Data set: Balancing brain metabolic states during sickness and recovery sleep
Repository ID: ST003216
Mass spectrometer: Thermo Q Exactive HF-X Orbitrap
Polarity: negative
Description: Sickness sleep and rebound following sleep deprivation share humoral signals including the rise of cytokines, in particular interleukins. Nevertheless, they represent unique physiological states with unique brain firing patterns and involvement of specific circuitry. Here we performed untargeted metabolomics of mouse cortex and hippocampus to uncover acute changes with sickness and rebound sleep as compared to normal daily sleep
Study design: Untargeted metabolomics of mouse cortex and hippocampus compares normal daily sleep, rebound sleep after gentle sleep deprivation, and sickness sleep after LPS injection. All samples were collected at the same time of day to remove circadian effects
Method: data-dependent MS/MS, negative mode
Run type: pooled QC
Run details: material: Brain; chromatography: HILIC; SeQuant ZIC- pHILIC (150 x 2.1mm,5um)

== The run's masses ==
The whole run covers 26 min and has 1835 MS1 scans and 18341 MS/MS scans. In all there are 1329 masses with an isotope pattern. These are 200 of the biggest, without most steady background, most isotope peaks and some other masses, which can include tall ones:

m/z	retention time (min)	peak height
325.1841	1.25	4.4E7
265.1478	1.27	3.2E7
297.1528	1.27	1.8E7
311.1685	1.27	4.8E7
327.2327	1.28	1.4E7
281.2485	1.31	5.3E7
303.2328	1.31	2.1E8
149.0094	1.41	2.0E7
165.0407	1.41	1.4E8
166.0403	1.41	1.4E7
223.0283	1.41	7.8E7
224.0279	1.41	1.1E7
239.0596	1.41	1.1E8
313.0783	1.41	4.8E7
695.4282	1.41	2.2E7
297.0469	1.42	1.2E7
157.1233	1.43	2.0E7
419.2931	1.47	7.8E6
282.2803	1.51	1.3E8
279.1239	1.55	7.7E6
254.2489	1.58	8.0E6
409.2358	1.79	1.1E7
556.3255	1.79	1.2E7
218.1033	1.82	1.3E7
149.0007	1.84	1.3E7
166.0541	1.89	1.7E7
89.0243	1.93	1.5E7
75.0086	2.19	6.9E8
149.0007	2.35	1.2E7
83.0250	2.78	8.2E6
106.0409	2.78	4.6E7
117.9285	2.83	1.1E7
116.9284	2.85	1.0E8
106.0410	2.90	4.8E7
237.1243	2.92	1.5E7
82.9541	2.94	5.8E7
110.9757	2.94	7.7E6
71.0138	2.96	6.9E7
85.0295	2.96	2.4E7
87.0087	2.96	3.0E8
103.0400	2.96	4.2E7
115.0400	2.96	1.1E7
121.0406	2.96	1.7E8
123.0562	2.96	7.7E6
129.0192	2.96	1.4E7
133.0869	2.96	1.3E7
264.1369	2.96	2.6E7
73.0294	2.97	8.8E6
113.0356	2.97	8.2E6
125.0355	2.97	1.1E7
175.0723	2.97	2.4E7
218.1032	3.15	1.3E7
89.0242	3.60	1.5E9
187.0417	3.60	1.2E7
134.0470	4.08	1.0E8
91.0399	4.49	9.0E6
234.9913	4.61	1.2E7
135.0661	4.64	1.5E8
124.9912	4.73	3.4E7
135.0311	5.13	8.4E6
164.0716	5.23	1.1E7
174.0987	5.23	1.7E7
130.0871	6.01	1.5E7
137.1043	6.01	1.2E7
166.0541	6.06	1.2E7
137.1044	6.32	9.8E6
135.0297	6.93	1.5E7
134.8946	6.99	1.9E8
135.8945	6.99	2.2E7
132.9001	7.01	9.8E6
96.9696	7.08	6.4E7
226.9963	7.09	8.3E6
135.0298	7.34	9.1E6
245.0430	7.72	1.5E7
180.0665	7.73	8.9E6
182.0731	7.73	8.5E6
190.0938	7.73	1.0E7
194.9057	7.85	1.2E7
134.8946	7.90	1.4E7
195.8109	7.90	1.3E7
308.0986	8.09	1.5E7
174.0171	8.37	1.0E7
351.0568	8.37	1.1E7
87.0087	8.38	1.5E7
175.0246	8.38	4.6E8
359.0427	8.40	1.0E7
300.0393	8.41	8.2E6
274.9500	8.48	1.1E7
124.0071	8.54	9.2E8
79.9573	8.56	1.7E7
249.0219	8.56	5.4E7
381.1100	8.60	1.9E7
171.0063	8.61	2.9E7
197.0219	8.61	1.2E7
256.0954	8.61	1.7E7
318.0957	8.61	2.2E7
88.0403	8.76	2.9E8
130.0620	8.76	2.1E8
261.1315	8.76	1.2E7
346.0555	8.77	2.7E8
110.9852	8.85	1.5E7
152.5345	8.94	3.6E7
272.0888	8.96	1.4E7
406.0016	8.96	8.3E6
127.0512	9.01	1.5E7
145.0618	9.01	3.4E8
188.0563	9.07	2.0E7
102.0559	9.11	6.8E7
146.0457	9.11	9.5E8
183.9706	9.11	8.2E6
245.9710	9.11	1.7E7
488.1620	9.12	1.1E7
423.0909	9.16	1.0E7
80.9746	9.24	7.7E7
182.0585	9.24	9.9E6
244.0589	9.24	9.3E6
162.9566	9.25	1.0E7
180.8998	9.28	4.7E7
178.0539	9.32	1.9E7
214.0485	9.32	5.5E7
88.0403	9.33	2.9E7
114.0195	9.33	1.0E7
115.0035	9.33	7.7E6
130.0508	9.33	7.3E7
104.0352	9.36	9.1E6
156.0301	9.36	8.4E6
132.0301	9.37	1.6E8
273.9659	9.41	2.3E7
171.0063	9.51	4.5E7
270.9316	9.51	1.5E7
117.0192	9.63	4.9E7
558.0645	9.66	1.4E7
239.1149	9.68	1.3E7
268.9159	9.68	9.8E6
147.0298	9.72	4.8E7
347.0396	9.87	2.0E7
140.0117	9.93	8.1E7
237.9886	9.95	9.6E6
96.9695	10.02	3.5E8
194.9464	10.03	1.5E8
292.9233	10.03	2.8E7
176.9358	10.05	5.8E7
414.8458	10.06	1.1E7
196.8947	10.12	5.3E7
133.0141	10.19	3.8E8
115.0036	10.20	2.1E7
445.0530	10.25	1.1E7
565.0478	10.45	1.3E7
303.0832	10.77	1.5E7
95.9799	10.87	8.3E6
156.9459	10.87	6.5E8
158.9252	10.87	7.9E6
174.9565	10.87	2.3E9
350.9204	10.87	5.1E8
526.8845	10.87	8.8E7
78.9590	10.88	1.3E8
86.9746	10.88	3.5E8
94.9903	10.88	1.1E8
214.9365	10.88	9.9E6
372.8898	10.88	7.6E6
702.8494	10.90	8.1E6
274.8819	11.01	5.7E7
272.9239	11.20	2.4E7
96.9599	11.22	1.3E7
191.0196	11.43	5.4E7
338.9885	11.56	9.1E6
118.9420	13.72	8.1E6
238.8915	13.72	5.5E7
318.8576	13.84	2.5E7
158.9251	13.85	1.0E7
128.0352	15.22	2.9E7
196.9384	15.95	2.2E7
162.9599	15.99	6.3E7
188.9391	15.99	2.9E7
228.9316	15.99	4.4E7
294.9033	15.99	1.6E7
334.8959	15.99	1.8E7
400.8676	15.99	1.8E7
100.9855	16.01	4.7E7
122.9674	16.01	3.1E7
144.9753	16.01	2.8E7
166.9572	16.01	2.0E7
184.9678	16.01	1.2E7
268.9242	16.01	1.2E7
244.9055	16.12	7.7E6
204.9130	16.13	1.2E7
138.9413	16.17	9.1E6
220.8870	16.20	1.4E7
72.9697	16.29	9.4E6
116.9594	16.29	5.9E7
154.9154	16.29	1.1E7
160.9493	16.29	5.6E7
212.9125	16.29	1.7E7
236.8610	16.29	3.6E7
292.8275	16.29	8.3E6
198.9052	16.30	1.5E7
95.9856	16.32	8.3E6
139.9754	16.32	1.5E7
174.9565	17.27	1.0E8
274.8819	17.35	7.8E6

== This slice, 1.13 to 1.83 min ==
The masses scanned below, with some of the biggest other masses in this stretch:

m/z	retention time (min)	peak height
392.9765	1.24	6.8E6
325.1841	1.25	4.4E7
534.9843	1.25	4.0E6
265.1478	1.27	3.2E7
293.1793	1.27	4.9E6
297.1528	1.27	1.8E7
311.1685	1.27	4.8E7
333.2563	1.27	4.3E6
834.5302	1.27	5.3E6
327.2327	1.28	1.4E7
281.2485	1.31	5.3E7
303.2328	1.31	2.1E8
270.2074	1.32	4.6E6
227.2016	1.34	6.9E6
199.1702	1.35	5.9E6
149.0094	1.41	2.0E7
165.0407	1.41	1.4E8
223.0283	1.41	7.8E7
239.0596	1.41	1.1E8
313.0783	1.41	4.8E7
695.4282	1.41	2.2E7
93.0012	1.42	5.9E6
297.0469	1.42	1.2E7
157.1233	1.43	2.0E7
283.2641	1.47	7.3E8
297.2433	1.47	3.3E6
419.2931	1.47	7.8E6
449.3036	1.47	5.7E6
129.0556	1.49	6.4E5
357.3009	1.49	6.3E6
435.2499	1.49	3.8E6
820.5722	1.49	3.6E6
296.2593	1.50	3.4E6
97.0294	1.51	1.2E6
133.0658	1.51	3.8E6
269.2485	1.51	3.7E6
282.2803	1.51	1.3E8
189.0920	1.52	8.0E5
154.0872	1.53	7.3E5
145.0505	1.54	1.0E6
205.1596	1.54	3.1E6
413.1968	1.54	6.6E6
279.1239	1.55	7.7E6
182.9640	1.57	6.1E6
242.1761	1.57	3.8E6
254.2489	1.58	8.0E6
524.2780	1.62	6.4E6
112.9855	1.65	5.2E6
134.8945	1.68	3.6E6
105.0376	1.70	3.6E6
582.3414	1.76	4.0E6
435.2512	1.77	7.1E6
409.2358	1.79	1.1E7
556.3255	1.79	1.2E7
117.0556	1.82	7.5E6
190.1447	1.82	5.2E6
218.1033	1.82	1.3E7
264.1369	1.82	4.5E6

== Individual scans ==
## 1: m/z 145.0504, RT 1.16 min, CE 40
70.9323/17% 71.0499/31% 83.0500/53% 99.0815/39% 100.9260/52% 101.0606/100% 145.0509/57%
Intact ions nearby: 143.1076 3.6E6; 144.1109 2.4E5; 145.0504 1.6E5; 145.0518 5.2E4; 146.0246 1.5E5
Composition C6H9O4-; not identified further. (p = 1.00) Likely class: Fatty Acyls.

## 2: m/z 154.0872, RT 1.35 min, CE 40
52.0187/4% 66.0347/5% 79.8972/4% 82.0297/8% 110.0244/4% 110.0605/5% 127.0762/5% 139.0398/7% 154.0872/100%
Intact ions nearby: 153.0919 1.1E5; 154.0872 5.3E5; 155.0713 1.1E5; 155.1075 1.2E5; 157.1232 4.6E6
Mass differences fit HCN to 127.0762. Likely formula C8H13NO2 ([M-H]-, ion C8H12NO2-). (p = 0.83)

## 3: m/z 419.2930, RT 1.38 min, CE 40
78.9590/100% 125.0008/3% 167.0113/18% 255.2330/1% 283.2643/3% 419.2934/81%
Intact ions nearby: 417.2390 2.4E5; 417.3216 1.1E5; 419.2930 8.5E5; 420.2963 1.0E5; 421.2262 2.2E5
Tentative formulas, best first: C22H44O5P-, score 0.61. The first would be C22H45O5P as [M-H]-.

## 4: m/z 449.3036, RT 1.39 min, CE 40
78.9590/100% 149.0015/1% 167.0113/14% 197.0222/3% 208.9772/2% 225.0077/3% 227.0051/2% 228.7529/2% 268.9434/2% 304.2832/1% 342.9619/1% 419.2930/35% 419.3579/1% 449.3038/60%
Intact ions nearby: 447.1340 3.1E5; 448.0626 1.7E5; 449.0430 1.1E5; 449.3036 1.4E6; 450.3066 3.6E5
Likely formula C23H47O6P ([M-H]-, ion C23H46O6P-). (p = 0.74).
Chance of each structure for C23H47O6P [M-H]-:
CCCCCCCCCCCCCCCCCCOP1(=O)OCC(CO)(CO)CO1 (in silico) 0.10
something else 0.90

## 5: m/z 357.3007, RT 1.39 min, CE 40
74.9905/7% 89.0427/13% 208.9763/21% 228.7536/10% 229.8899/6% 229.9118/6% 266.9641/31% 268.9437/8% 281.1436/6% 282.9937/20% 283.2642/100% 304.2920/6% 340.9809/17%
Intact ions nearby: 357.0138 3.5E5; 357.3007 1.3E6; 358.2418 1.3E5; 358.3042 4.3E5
Composition C21H41O4-; not identified further.

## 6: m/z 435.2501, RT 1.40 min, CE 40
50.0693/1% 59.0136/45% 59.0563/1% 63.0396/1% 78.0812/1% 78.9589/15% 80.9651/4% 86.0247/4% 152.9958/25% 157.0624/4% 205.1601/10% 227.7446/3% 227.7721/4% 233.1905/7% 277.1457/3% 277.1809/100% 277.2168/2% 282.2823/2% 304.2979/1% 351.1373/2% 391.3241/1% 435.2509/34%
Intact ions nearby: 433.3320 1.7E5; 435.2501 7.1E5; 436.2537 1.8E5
Likely formula C23H36N2O6 ([M-H]-, ion C23H35N2O6-). (p = 0.93). Likely class: Carboxylic acids and derivatives.
Chance of each structure for C23H36N2O6 [M-H]-:
CC(C)(C)c1cc(CCC(=O)OCCNC(=O)C(=O)NCCO)cc(C(C)(C)C)c1O (in silico) 0.22
something else 0.78

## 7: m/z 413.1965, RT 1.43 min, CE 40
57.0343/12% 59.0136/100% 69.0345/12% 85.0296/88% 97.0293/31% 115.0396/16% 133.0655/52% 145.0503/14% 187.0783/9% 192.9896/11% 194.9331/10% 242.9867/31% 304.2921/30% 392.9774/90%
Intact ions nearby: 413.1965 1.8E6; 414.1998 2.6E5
[M-H]- of C24H30O6; probably Dimethyldibenzylidene sorbitol, Cc1ccc(C2OC3COC(c4ccc(C)c(C)c4)OC3C(C(O)CO)O2)cc1C or a near isomer. (p = 0.70).
Chance of each structure for C24H30O6 [M-H]-:
Dimethyldibenzylidene sorbitol, Cc1ccc(C2OC3COC(c4ccc(C)c(C)c4)OC3C(C(O)CO)O2)cc1C 0.39
CCc1ccc(C2OC3COC(c4ccc(CC)cc4)OC3C(C(O)CO)O2)cc1 0.06
2,5-bis(3-phenylprop-2-enoxy)hexane-1,3,4,6-tetrol, OCC(OCC=Cc1ccccc1)C(O)C(O)C(CO)OCC=Cc1ccccc1 0.03
something else 0.52

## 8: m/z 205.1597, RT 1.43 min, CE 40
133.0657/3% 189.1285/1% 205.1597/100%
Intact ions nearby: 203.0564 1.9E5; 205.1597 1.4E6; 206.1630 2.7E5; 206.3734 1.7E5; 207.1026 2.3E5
Likely formula C14H22O ([M-H]-, ion C14H21O-). (p = 0.97).
Chance of each structure for C14H22O [M-H]-:
2,6-Di-tert-butylphenol, CC(C)(C)c1cccc(C(C)(C)C)c1O 0.15
4-(1,1,3,3-Tetramethylbutyl)phenol, CC(C)(C)CC(C)(C)c1ccc(O)cc1 0.09
2,5-Di-tert-butylphenol, CC(C)(C)c1ccc(C(C)(C)C)c(O)c1 0.07
3,5-Di-tert-butylphenol, CC(C)(C)c1cc(O)cc(C(C)(C)C)c1 0.05
something else 0.64

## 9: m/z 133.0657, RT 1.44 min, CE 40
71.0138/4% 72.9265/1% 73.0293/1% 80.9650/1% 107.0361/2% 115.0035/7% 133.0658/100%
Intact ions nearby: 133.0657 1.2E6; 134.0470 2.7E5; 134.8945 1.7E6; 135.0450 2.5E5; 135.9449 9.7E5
Appears at about the same time as scan 7, which has this ion among its fragments, so it may be a piece formed before the scan. Going by this scan only: Ion formula probably C9H9O-. A better scan would help confirm this.

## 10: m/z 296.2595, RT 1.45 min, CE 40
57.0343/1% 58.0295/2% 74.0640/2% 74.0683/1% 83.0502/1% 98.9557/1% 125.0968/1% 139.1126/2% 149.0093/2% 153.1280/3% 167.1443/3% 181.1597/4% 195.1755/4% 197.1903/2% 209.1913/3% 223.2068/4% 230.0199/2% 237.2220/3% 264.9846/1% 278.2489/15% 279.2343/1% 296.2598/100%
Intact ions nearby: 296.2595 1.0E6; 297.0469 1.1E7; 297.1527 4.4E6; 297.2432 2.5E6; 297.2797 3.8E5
Likely formula C18H35NO2 ([M-H]-, ion C18H34NO2-). (p = 0.97)

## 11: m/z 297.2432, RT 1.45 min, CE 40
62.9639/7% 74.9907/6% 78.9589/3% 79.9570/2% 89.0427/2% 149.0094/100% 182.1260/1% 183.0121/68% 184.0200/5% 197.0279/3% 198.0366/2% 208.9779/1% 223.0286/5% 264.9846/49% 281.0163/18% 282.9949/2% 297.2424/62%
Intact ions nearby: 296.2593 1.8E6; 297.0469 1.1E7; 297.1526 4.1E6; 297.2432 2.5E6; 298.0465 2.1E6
Likely formula C18H34O3 ([M-H]-, ion C18H33O3-). The spectrum may be mixed.

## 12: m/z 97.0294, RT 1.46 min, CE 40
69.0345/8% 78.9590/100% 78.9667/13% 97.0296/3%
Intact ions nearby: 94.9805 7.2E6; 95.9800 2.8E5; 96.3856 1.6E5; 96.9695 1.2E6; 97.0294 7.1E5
Appears at about the same time as scan 7, which has this ion among its fragments, so it may be a piece formed before the scan. Without that clue: Composition C5H5O2-; not identified further. Another ion of the same compound would help confirm this. Some main peaks are unassigned, so the spectrum may be mixed. The spectrum may be mixed.

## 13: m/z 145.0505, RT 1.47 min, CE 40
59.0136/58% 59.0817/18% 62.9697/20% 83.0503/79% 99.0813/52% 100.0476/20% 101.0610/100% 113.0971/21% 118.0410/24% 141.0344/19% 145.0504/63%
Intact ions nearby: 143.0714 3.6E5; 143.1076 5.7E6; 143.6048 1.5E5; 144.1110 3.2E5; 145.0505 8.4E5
Elutes with scan 7, whose fragments include this mass, so it may be a piece broken off in the ion source. Without that clue: Composition C6H9O4-; not identified further. (p = 1.00) Likely class: Fatty Acyls.

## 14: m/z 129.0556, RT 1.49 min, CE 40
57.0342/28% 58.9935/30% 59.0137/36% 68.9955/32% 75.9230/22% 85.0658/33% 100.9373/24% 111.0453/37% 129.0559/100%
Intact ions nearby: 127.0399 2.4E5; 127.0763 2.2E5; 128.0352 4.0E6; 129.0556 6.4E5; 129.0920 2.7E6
Composition C6H9O3-; not identified further. (p = 0.98)

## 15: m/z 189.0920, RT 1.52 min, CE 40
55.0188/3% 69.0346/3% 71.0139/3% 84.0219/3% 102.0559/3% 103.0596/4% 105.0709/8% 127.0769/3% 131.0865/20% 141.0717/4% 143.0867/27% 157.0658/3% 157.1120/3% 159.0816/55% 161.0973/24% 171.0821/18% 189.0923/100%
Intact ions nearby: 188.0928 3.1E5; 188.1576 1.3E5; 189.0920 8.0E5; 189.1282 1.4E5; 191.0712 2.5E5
Composition C12H13O2-; not identified further. (p = 1.00) Likely class: Benzene and substituted derivatives.

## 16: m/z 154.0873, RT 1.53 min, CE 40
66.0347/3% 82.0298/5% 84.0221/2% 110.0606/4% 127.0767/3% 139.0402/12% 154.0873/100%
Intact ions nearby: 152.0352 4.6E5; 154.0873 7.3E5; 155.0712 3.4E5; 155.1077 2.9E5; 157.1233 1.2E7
Mass differences fit HCN to 127.0767. Likely formula C8H13NO2 ([M-H]-, ion C8H12NO2-). (p = 0.84)

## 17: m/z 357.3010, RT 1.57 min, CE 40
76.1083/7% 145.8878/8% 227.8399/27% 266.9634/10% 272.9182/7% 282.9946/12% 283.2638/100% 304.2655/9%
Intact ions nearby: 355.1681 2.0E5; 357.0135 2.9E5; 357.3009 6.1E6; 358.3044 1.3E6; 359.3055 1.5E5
Composition C21H41O4-; not identified further. (p = 1.00)

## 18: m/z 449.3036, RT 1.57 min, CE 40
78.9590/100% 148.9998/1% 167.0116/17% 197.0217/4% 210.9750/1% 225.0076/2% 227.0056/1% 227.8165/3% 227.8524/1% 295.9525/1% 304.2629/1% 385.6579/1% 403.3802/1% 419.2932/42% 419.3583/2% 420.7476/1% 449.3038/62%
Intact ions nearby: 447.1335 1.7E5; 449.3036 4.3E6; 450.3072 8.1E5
Likely formula C23H47O6P ([M-H]-, ion C23H46O6P-). (p = 0.74).
Chance of each structure for C23H47O6P [M-H]-:
CCCCCCCCCCCCCCCCCCOP1(=O)OCC(CO)(CO)CO1 (in silico) 0.10
something else 0.90

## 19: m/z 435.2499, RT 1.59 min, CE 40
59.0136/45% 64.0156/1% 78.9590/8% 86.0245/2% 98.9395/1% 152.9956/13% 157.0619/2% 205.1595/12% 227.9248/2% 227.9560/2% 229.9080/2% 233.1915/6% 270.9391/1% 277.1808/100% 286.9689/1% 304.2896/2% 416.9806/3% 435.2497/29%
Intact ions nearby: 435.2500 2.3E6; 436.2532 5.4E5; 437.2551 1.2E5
Likely formula C23H36N2O6 ([M-H]-, ion C23H35N2O6-). (p = 0.95). Likely class: Carboxylic acids and derivatives.
Chance of each structure for C23H36N2O6 [M-H]-:
CC(C)(C)c1cc(CCC(=O)OCCNC(=O)C(=O)NCCO)cc(C(C)(C)C)c1O (in silico) 0.22
something else 0.78

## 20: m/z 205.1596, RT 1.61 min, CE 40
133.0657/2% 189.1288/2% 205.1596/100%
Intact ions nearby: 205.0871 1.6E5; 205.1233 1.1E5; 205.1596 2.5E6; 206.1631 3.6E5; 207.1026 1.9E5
Elutes with scan 19, which has this ion among its fragments, so it may be a piece broken off in the ion source. Going by this scan only: Likely formula C14H22O ([M-H]-, ion C14H21O-). (p = 0.97).
Chance of each structure for C14H22O [M-H]-:
2,6-Di-tert-butylphenol, CC(C)(C)c1cccc(C(C)(C)C)c1O 0.15
4-(1,1,3,3-Tetramethylbutyl)phenol, CC(C)(C)CC(C)(C)c1ccc(O)cc1 0.09
2,5-Di-tert-butylphenol, CC(C)(C)c1ccc(C(C)(C)C)c(O)c1 0.07
3,5-Di-tert-butylphenol, CC(C)(C)c1cc(O)cc(C(C)(C)C)c1 0.05
something else 0.64

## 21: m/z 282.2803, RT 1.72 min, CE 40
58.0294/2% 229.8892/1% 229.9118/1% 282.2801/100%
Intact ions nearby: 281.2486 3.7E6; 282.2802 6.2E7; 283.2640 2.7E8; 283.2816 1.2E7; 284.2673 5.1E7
Likely formula C18H37NO ([M-H]-, ion C18H36NO-). (p = 0.83)

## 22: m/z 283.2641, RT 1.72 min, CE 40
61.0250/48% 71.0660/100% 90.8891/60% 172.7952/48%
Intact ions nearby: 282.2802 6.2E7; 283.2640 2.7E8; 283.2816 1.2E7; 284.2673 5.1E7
Composition C18H35O2-; not identified further. Some main peaks are unassigned, so the spectrum may be mixed.

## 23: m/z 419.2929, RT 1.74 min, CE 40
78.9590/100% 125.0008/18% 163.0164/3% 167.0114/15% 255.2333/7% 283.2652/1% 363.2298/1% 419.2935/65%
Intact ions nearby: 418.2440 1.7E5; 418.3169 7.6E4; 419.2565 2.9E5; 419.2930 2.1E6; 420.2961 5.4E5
This mass peaks at the same time as that of scan 4, whose fragments include this mass, so it may be a piece formed before the scan. From this scan alone: Tentative formulas, best first: C22H44O5P-, score 0.71. The first would be C22H45O5P as [M-H]-.

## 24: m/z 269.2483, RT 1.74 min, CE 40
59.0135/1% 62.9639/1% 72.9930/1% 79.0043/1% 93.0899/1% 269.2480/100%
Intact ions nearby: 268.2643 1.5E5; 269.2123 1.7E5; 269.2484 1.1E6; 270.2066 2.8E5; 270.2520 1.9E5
Ion formula probably C17H33O2-.

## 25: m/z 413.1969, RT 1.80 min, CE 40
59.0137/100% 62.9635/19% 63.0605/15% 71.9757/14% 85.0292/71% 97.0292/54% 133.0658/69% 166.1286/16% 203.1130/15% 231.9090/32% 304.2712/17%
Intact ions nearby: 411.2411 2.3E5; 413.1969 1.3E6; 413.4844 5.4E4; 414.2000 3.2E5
Ion formula probably C24H29O6-. A better scan would help confirm this. (p = 0.90).
Chance of each structure for C24H30O6 [M-H]-:
Dimethyldibenzylidene sorbitol, Cc1ccc(C2OC3COC(c4ccc(C)c(C)c4)OC3C(C(O)CO)O2)cc1C 0.31
something else 0.69

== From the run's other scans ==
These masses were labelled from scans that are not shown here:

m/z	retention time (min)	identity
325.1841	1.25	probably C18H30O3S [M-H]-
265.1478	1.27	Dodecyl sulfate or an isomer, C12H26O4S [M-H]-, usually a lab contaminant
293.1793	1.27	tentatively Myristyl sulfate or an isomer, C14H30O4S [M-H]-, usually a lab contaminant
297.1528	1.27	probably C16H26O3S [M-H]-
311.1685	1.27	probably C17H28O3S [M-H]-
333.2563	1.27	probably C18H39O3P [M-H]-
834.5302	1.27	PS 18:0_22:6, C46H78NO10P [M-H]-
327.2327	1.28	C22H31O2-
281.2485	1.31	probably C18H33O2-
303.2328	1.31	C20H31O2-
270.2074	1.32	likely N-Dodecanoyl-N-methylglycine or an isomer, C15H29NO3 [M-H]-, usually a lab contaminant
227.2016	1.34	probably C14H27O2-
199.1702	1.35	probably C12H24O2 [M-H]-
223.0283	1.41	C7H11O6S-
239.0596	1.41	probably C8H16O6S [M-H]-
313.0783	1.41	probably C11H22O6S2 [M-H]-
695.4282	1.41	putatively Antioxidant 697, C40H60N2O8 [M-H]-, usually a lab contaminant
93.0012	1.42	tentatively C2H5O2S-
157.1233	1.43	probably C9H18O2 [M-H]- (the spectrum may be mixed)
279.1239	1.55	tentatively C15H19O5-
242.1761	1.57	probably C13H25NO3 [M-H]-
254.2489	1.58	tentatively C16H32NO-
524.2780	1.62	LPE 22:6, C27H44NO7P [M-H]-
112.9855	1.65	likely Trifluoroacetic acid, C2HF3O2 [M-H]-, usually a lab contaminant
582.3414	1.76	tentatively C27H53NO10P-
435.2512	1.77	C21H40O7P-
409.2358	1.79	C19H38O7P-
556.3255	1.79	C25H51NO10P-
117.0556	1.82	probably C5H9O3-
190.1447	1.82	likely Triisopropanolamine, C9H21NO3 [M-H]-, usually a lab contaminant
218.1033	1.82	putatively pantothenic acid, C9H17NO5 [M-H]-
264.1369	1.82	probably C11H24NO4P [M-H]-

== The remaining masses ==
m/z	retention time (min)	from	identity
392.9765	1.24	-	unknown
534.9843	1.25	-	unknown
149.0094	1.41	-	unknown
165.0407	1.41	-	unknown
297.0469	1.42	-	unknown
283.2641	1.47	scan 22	probably C18H35O2- (the spectrum may be mixed)
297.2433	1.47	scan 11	probably C18H34O3 [M-H]- (the spectrum may be mixed)
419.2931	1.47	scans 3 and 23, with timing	probably an in-source fragment of the molecule that gives 449.3036 (C23H47O6P)
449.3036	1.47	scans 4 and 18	probably C23H47O6P [M-H]-
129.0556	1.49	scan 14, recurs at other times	C6H9O3- (perhaps background, or a peak's tail)
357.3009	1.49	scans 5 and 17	probably C21H41O4-
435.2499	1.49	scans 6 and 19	probably C23H36N2O6 [M-H]-
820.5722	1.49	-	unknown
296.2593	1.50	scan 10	probably C18H35NO2 [M-H]-
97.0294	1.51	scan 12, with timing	C5H5O2-, probably an in-source fragment of the molecule that gives 413.1968 (likely Dimethyldibenzylidene sorbitol or an isomer)
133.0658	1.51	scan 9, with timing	C9H9O-, probably an in-source fragment of the molecule that gives 413.1968 (likely Dimethyldibenzylidene sorbitol or an isomer)
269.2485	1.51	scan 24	tentatively C17H33O2-
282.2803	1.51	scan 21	probably C18H37NO [M-H]-
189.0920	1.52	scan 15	C12H13O2-
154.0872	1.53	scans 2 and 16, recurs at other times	probably C8H13NO2 [M-H]- (perhaps background, or a peak's tail)
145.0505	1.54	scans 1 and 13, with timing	C6H9O4-, probably an in-source fragment of the molecule that gives 413.1968 (likely Dimethyldibenzylidene sorbitol or an isomer)
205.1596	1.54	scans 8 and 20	probably C14H22O [M-H]-
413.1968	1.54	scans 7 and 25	likely Dimethyldibenzylidene sorbitol or an isomer, C24H30O6 [M-H]-
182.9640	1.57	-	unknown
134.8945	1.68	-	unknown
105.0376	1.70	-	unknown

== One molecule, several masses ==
- At 1.47 min, 2 masses probably come from one molecule, C23H47O6P: 449.3036 [M-H]- and 419.2931 fragment.
- At 1.54 min, 4 masses probably come from one molecule, likely Dimethyldibenzylidene sorbitol or an isomer (C24H30O6): 413.1968 [M-H]-, 97.0294 fragment, 133.0658 fragment and 145.0505 fragment.